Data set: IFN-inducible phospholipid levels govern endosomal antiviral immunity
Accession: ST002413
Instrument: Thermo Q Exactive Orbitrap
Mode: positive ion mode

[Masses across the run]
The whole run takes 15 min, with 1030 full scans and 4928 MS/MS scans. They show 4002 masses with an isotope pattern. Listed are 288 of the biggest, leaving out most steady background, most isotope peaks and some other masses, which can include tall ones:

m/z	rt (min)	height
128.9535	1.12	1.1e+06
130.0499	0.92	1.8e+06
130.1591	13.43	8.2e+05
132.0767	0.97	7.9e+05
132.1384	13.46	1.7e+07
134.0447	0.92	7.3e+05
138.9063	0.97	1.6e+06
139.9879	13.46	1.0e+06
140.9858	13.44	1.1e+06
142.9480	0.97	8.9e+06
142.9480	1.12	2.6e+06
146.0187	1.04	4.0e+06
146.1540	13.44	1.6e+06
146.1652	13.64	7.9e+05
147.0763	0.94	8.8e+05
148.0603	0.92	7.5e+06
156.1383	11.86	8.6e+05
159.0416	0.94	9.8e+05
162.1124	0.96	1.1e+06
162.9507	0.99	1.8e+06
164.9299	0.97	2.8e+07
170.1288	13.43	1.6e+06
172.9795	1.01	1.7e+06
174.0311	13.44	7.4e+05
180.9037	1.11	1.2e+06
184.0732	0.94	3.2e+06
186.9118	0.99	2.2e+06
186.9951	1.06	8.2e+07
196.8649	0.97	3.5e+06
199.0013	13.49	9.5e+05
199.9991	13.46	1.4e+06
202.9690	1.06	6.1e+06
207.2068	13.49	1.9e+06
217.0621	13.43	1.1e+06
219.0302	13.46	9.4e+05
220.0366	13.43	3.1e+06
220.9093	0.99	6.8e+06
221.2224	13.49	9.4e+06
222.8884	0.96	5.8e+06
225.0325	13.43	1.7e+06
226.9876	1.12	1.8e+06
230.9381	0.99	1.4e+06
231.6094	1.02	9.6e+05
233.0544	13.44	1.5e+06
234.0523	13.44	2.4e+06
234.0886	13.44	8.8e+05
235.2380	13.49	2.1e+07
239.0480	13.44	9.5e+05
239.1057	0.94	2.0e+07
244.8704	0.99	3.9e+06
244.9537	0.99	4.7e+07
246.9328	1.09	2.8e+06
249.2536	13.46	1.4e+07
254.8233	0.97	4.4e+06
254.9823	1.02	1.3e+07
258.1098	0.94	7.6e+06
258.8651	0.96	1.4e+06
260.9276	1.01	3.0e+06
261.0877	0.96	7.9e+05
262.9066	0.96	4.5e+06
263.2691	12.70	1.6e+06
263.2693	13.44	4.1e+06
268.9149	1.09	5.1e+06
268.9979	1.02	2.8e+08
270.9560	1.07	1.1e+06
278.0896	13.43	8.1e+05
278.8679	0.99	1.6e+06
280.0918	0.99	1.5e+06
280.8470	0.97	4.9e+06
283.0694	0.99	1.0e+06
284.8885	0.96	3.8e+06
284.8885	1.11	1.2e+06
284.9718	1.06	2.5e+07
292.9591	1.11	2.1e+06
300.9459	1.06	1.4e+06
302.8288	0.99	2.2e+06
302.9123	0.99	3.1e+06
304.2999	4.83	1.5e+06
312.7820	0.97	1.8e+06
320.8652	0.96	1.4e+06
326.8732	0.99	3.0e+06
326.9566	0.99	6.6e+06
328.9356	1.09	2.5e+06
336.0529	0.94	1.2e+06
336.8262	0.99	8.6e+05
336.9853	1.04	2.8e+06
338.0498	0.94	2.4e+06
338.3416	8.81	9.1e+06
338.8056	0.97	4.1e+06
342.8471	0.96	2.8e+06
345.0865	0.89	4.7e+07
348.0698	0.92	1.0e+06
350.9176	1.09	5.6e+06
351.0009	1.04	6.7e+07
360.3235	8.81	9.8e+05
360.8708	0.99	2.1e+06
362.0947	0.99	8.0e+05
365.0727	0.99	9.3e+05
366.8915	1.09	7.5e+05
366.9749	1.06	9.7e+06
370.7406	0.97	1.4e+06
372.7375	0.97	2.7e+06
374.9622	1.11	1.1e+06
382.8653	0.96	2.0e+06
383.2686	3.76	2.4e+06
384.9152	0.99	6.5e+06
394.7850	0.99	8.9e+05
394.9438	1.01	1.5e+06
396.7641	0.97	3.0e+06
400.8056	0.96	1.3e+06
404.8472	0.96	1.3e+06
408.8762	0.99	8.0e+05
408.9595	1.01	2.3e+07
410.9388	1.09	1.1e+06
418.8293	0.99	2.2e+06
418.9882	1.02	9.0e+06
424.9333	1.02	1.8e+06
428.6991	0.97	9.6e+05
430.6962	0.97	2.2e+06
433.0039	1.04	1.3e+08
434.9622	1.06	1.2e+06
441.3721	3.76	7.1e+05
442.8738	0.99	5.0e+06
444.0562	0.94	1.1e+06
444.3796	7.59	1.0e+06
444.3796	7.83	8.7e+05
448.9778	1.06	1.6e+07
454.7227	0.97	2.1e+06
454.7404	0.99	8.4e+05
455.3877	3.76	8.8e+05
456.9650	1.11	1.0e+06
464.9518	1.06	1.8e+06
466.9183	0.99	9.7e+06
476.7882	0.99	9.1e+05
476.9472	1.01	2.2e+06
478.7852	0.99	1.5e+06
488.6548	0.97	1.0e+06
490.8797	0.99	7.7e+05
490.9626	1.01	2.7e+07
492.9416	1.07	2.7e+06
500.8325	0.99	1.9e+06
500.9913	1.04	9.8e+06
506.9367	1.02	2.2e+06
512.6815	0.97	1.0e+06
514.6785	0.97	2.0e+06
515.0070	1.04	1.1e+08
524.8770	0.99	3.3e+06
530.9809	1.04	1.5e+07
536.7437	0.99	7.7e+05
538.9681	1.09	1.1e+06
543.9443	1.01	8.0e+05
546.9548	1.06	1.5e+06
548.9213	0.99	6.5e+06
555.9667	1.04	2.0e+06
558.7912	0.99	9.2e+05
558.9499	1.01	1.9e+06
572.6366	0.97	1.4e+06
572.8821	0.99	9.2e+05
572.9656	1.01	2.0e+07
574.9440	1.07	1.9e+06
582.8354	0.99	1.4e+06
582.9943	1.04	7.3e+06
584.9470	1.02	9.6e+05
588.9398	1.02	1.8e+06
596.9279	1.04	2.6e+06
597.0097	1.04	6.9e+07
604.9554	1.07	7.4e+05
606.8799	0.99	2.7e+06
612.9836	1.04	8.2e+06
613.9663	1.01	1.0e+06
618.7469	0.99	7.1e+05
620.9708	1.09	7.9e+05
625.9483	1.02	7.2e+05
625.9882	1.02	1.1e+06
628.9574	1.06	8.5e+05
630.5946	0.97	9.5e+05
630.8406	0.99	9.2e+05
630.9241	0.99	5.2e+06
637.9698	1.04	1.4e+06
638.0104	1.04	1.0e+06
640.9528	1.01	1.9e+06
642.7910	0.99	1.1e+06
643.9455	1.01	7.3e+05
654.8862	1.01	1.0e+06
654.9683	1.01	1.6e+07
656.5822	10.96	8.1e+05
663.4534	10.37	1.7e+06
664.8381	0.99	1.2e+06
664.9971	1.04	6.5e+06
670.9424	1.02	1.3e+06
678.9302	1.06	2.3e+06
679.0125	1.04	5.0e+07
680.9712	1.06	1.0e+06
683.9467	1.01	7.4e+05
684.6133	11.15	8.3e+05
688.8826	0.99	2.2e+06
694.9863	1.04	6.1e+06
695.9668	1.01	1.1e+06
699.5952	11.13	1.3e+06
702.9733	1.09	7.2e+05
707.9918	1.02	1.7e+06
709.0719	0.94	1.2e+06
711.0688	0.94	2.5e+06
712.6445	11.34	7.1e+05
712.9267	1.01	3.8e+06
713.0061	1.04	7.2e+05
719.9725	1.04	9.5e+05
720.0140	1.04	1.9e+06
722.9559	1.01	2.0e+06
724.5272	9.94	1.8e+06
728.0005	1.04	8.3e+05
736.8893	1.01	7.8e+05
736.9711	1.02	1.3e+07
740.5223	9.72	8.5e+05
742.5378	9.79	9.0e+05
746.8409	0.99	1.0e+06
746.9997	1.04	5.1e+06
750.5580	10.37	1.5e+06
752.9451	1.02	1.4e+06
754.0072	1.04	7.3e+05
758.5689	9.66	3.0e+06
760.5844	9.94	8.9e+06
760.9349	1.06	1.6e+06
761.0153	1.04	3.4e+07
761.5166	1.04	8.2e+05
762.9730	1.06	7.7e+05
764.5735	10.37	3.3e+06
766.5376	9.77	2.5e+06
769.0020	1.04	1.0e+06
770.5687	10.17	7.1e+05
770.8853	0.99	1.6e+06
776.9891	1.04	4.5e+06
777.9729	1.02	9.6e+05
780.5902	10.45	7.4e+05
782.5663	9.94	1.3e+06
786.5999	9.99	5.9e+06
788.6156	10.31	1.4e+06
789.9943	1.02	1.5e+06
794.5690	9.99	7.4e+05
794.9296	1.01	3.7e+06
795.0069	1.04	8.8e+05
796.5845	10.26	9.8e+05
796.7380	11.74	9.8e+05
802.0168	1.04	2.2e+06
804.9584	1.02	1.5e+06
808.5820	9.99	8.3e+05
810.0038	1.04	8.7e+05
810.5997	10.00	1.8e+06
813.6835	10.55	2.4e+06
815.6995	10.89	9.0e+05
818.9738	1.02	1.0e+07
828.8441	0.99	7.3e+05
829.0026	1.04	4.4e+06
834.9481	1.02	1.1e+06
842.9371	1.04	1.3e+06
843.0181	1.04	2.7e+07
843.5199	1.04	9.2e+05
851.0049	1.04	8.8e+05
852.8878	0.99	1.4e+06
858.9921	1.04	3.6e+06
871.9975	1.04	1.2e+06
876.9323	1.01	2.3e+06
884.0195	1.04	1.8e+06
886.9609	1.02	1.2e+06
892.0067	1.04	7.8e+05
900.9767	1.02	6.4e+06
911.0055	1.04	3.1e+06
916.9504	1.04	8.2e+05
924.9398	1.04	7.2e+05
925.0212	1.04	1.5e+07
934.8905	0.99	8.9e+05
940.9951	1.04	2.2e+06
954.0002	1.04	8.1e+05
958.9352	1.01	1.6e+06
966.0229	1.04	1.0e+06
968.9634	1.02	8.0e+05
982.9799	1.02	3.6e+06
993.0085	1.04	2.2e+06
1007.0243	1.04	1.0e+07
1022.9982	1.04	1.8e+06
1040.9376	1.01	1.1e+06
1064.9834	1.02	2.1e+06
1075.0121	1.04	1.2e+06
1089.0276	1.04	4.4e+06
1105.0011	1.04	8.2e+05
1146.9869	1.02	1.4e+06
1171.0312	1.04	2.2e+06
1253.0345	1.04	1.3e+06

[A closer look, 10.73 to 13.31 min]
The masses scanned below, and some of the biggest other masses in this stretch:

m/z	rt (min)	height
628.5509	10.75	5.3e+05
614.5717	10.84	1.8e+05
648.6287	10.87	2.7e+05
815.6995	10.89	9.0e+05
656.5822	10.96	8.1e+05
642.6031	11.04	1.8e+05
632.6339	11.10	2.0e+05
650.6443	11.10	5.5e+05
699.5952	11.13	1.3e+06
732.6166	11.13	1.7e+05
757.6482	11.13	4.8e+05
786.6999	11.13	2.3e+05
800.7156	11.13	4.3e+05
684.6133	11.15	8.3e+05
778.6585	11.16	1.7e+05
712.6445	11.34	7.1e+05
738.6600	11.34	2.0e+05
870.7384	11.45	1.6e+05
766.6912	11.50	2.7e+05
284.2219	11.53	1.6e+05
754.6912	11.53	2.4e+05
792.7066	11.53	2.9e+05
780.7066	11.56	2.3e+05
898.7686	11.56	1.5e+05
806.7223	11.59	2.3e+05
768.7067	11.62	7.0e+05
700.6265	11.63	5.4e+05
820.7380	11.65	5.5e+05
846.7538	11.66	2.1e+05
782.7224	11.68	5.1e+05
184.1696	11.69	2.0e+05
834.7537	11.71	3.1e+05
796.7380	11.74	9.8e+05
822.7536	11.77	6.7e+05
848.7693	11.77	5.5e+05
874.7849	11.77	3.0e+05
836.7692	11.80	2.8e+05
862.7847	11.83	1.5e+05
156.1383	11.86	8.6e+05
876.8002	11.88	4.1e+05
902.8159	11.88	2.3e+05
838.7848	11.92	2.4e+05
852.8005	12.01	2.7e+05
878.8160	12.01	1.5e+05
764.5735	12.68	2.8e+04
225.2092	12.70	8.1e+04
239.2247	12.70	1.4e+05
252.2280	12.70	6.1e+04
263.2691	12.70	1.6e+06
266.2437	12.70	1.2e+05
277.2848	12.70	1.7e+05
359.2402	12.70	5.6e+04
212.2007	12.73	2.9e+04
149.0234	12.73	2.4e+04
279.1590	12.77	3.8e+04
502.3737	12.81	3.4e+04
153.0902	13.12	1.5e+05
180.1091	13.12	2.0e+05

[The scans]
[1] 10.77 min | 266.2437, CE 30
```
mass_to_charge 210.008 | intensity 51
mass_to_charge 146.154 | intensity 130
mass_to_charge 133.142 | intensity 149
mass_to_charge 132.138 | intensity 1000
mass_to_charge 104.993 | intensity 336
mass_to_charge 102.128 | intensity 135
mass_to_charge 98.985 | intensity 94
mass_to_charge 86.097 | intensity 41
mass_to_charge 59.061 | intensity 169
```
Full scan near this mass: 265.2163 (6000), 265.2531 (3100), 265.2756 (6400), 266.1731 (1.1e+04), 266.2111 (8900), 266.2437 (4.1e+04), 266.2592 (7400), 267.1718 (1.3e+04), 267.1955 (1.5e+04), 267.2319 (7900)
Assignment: By mass alone: 146.154 C8H20NO+, 132.138 C7H18NO+, 102.128 C6H16N+.

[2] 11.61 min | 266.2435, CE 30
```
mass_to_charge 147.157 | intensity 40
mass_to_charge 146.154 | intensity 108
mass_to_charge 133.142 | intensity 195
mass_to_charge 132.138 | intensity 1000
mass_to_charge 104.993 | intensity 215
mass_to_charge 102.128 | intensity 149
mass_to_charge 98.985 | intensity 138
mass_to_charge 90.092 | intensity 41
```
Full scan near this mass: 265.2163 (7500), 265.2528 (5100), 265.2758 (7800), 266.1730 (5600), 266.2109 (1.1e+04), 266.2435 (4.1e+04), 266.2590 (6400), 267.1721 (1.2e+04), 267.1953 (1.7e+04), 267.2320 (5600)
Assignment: By mass alone: 132.138 C7H18NO+, 102.128 C6H16N+.

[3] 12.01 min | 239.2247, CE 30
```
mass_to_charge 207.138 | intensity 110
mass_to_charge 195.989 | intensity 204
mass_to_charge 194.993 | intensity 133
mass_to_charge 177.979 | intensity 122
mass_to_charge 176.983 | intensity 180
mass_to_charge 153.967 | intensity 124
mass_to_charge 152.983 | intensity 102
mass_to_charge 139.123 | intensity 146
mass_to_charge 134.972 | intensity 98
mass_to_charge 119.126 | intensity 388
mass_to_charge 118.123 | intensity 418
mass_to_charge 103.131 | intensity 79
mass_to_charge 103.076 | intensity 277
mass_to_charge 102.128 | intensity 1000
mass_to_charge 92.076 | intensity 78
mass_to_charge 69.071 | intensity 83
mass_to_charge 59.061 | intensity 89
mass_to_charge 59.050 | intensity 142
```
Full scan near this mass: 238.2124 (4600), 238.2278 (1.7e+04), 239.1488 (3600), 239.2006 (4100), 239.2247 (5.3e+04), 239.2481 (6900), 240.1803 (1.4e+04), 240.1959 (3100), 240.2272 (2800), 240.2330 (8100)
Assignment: By mass alone: 102.128 C6H16N+.

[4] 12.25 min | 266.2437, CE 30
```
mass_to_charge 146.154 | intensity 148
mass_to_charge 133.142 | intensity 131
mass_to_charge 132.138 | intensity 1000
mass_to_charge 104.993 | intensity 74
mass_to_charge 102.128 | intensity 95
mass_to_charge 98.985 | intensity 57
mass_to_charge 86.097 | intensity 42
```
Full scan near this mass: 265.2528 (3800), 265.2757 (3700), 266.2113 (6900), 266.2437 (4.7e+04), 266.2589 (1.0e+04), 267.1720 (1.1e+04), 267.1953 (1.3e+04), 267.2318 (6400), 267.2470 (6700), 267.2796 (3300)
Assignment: By mass alone: 132.138 C7H18NO+, 102.128 C6H16N+.

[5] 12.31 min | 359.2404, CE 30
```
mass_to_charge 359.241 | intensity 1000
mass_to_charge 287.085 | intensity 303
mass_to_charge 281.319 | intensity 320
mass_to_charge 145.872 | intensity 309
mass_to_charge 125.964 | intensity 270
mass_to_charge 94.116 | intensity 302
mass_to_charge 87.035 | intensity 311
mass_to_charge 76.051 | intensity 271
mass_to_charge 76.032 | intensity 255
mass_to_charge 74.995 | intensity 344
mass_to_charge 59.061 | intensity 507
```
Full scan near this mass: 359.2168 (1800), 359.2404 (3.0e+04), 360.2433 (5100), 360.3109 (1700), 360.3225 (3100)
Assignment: Ion formula C17H36NaO6+; adduct and structure open. Another ion of the same compound would help confirm this. Some main peaks are unassigned, so the spectrum may be mixed.

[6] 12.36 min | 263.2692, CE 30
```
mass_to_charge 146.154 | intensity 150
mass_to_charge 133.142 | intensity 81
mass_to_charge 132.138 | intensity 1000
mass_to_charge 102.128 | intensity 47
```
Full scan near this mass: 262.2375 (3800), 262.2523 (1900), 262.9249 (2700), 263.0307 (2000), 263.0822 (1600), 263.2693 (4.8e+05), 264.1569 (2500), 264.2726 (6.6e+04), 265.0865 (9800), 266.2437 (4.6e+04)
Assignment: C14H35N2O2+; most likely C7H17NO as [2M+H]+. No structure assigned. (p = 0.71). Class: Organonitrogen compounds. Another ion of the same compound would help confirm this.
Assigned peaks:
146.154 = C8H20NO+ (C6H15NO lost)
132.138 = C7H18NO+ (C7H17NO lost)
102.128 = C6H16N+ (C8H19NO2 lost)

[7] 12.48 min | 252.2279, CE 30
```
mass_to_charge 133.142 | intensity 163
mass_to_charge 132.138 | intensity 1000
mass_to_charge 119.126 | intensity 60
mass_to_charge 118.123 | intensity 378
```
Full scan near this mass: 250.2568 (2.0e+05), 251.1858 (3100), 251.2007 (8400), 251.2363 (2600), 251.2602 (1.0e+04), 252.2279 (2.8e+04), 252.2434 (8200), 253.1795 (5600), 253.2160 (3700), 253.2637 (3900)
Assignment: By mass alone: 132.138 C7H18NO+, 118.123 C6H16NO+.

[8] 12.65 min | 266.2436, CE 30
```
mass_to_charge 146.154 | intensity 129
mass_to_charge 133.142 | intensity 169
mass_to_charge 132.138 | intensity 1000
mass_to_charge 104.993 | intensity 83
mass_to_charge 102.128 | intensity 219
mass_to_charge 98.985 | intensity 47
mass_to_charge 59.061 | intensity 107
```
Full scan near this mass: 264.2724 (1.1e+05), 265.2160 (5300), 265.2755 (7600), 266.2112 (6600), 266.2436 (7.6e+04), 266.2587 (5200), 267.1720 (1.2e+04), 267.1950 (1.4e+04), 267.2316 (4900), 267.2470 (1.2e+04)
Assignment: By mass alone: 132.138 C7H18NO+, 102.128 C6H16N+.

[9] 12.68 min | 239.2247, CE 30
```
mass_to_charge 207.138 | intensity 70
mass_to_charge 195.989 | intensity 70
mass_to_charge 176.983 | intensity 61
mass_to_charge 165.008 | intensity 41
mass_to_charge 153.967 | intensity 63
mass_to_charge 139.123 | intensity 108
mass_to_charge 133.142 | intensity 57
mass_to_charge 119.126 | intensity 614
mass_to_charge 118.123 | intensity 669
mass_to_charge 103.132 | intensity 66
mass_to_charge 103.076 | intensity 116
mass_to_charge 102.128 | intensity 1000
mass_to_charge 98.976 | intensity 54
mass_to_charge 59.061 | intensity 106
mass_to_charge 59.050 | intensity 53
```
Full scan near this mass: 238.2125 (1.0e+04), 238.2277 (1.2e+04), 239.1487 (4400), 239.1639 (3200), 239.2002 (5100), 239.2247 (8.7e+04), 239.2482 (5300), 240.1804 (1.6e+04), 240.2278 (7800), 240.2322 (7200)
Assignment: By mass alone: 102.128 C6H16N+, 59.061 C2H7N2+.

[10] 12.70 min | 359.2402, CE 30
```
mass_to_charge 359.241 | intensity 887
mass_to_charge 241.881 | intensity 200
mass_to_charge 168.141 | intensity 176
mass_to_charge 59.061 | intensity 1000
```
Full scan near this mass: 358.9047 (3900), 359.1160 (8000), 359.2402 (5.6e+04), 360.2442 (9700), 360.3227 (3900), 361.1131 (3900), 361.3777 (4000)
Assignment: Ion formula C17H36NaO6+; adduct and structure open. Another ion of the same compound would help confirm this. Some main peaks are unassigned, so the spectrum may be mixed.

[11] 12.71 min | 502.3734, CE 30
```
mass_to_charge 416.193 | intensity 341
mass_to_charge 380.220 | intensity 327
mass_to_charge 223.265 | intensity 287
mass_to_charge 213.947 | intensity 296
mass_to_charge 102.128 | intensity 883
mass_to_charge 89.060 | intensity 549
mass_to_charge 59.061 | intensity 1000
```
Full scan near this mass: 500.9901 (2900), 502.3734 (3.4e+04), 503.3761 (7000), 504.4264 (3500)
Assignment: Best ion formula, uncertain: C27H52NO7+. A better scan would help confirm this. Some main peaks are unassigned, so the spectrum may be mixed.

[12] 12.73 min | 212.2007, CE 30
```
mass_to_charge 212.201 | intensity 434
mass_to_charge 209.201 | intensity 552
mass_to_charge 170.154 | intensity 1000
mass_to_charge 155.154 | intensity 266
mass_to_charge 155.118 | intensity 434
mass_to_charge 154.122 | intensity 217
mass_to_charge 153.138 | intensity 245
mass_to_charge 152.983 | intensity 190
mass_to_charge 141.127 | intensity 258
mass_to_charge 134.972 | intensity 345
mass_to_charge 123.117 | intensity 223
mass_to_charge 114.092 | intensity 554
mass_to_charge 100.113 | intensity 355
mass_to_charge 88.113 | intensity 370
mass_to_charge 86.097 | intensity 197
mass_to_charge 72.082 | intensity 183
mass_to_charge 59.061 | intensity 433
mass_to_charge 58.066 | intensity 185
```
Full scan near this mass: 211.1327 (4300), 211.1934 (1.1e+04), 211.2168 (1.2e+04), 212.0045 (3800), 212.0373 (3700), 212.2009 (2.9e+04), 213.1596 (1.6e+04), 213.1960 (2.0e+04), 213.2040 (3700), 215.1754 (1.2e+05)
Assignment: C13H26NO+; most likely C13H25NO as [M+H]+. No structure assigned. (p = 0.83).
Assigned peaks:
212.201 = C13H26NO+ precursor
170.154 = C10H20NO+ (C3H6 lost)
141.127 = C9H17O+ (C4H9N lost)
123.117 = C9H15+ (C4H11NO lost)
114.092 = C6H12NO+ (C7H14 lost)
100.113 = C6H14N+ (C7H12O lost)
88.113 = C5H14N+ (C8H12O lost)
86.097 = C5H12N+ (C8H14O lost)
72.082 = C4H10N+ (C9H16O lost)
58.066 = C3H8N+ (C10H18O lost)

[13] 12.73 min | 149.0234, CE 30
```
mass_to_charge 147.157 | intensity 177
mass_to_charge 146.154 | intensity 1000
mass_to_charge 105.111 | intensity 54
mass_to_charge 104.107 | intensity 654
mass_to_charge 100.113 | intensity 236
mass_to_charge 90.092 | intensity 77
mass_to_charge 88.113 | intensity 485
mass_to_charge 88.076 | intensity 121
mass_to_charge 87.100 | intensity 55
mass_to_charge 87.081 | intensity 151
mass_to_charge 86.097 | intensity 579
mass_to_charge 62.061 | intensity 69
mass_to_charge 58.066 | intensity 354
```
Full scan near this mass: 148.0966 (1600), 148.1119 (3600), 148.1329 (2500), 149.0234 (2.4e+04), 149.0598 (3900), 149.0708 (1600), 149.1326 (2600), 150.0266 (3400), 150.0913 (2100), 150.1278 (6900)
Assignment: Unknown.

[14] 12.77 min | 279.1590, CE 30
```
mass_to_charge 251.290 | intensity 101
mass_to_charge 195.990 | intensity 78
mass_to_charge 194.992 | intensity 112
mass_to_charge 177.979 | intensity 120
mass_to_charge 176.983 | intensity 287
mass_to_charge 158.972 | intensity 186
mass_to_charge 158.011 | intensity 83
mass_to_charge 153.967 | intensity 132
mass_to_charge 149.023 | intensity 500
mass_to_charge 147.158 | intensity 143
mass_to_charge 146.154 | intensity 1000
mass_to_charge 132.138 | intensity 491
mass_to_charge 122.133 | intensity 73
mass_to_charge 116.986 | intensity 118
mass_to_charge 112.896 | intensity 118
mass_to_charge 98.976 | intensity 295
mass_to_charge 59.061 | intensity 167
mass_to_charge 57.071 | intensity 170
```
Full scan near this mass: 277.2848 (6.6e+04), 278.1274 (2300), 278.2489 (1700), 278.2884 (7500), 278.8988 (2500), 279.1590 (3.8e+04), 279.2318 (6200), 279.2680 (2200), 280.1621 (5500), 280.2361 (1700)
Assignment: Ion formula C16H23O4+; adduct and structure open. Some main peaks are unassigned, so the spectrum may be mixed.

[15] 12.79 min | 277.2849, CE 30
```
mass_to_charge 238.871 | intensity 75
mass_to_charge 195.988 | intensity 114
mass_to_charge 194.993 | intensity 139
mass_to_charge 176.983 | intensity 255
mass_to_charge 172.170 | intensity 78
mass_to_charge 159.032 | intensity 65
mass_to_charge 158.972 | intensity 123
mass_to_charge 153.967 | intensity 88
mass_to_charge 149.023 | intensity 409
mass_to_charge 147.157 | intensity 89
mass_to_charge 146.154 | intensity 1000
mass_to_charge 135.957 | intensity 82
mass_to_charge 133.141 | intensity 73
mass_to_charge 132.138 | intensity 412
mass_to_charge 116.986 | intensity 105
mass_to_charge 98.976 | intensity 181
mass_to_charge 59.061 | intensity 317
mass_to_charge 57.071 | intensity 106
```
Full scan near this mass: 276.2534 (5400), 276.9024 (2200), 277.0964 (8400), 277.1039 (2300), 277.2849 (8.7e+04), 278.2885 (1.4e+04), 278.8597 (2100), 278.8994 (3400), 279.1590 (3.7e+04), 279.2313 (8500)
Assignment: By mass alone: 146.154 C8H20NO+, 132.138 C7H18NO+, 57.071 C4H9+.

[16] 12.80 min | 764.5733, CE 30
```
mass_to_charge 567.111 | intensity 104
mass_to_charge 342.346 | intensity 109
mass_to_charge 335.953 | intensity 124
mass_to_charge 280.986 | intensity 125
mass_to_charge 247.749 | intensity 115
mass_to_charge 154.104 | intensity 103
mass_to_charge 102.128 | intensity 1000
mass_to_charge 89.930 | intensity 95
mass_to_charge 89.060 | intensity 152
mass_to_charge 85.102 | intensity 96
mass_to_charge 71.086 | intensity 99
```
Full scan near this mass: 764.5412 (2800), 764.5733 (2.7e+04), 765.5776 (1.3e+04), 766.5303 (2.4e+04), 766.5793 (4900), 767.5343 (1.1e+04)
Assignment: By mass alone: 102.128 C6H16N+, 89.060 C4H9O2+, 85.102 C6H13+, 71.086 C5H11+. Often a marker: 89.060 (polyethylene glycol unit); isomers are possible.

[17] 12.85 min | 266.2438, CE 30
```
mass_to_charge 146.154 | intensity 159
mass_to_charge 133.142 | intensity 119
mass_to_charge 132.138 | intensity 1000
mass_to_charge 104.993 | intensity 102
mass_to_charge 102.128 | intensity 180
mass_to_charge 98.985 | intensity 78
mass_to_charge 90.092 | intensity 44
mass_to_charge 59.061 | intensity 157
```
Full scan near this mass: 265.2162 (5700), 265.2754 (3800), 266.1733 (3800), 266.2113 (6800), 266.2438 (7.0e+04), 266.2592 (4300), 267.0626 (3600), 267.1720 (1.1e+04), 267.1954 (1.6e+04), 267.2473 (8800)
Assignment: By mass alone: 132.138 C7H18NO+, 102.128 C6H16N+, 59.061 C2H7N2+.

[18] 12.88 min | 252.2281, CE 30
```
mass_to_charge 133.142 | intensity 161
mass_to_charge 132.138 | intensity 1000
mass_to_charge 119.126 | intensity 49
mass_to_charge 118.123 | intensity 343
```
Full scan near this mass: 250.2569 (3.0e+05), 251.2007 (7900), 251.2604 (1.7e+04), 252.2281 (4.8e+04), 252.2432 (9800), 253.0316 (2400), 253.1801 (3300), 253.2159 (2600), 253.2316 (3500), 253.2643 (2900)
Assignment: By mass alone: 132.138 C7H18NO+, 118.123 C6H16NO+.

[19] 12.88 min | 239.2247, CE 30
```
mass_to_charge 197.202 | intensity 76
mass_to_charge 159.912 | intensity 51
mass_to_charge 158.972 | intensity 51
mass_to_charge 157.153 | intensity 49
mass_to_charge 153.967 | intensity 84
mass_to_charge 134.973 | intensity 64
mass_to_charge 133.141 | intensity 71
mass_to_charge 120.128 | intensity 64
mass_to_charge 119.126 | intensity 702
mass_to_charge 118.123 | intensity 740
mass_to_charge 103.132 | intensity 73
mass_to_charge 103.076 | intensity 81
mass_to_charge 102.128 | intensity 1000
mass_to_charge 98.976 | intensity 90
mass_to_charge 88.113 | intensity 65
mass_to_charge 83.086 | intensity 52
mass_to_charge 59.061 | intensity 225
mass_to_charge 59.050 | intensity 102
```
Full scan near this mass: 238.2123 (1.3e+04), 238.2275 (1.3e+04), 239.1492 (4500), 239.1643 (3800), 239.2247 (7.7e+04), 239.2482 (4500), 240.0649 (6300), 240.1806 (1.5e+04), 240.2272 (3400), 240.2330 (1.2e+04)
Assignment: By mass alone: 102.128 C6H16N+, 88.113 C5H14N+.

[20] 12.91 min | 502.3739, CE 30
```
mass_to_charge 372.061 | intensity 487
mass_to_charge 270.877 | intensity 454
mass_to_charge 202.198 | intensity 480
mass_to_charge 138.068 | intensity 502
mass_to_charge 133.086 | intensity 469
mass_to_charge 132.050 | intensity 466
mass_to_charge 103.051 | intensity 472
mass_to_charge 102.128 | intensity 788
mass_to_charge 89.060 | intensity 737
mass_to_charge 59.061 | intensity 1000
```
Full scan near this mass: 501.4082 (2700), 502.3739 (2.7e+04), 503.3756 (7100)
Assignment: Best ion formula, uncertain: C27H52NO7+. A better scan would help confirm this.

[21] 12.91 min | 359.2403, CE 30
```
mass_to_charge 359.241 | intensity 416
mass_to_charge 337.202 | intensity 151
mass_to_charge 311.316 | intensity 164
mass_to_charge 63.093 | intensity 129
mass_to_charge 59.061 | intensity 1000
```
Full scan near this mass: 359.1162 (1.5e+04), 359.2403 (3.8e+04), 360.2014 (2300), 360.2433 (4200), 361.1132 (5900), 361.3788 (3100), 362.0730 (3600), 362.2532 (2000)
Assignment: Best ion formula, uncertain: C17H36NaO6+. Another ion of the same compound would help confirm this. Some main peaks are unassigned, so the spectrum may be mixed.

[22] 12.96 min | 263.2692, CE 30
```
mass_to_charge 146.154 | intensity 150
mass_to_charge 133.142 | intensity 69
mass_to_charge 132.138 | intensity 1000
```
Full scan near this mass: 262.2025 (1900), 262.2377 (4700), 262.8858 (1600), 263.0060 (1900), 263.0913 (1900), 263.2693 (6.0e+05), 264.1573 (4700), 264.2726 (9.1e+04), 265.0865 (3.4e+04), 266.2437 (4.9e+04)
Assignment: C14H35N2O2+; most likely C7H17NO as [2M+H]+. No structure assigned. (p = 0.73). Class: Organonitrogen compounds. Another ion of the same compound would help confirm this.
Assigned peaks:
146.154 = C8H20NO+ (C6H15NO lost)
132.138 = C7H18NO+ (C7H17NO lost)

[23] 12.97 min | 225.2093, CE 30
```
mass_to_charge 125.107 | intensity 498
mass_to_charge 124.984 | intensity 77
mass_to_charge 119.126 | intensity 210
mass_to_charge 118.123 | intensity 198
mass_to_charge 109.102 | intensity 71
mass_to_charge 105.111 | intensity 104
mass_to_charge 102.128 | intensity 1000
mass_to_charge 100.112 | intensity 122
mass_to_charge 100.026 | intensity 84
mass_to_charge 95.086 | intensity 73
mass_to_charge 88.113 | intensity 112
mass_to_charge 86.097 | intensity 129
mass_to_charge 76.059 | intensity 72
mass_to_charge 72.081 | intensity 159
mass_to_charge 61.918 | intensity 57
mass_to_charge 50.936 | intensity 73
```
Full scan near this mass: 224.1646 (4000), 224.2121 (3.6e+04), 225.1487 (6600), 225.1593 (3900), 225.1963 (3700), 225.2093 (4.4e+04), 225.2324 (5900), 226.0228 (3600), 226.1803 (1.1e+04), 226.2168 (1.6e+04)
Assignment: By mass alone: 102.128 C6H16N+, 100.112 C6H14N+, 88.113 C5H14N+, 86.097 C5H12N+, 72.081 C4H10N+.

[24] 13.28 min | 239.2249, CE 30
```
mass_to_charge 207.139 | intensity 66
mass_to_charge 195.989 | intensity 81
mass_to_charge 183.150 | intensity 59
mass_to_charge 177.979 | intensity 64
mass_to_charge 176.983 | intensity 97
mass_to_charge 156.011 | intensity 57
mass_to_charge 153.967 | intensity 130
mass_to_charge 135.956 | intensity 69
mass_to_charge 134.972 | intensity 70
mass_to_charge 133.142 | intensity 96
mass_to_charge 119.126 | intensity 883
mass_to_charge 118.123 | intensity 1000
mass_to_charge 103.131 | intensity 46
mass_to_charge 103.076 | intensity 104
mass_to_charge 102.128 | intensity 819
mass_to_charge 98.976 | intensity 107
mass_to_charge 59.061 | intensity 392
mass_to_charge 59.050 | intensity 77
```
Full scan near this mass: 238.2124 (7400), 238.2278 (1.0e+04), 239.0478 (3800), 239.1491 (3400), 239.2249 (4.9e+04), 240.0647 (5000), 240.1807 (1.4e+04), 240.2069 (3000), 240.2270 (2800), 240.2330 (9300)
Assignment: By mass alone: 102.128 C6H16N+.

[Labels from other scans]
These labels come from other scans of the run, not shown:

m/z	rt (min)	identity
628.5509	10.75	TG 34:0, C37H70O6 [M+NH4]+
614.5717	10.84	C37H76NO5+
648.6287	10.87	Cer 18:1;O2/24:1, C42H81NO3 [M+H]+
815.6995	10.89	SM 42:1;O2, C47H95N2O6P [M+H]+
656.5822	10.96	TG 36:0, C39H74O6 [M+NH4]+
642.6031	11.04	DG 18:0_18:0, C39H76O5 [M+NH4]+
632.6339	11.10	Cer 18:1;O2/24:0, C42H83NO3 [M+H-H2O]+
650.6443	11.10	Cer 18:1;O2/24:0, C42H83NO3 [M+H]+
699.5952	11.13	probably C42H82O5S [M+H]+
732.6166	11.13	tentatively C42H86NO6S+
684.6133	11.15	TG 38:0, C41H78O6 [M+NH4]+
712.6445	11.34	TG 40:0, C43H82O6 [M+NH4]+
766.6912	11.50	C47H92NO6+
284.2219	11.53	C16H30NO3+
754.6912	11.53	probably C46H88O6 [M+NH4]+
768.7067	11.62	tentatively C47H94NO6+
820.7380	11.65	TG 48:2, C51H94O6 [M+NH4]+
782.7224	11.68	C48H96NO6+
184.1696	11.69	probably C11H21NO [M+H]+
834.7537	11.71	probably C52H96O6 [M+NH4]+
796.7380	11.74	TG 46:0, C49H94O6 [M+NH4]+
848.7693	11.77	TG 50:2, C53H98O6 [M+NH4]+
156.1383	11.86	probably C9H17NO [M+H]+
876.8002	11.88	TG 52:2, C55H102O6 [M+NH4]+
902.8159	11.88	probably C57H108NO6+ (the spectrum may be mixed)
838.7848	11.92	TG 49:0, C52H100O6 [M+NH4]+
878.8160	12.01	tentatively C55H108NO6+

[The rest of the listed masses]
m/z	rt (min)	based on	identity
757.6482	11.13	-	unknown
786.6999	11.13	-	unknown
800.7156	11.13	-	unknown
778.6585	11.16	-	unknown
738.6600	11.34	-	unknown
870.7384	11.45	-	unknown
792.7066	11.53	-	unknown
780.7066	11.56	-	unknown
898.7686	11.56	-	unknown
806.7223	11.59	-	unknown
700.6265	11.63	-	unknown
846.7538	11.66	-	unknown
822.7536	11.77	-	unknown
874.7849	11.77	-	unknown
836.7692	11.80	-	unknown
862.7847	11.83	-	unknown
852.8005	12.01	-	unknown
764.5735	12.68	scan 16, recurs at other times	unknown (perhaps background, or a peak's tail)
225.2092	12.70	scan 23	unknown
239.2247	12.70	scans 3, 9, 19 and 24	unknown
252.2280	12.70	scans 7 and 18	unknown
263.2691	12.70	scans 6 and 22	probably C7H17NO [2M+H]+
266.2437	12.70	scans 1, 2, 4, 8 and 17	unknown
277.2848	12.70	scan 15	unknown
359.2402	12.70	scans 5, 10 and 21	probably C17H36NaO6+ (the spectrum may be mixed)
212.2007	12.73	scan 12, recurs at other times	probably C13H25NO [M+H]+ (perhaps background, or a peak's tail)
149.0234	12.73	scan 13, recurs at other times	unknown (perhaps background, or a peak's tail)
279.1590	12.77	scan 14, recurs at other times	probably C16H23O4+ (the spectrum may be mixed) (perhaps background, or a peak's tail)
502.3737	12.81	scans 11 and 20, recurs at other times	tentatively C27H52NO7+ (the spectrum may be mixed) (perhaps background, or a peak's tail)
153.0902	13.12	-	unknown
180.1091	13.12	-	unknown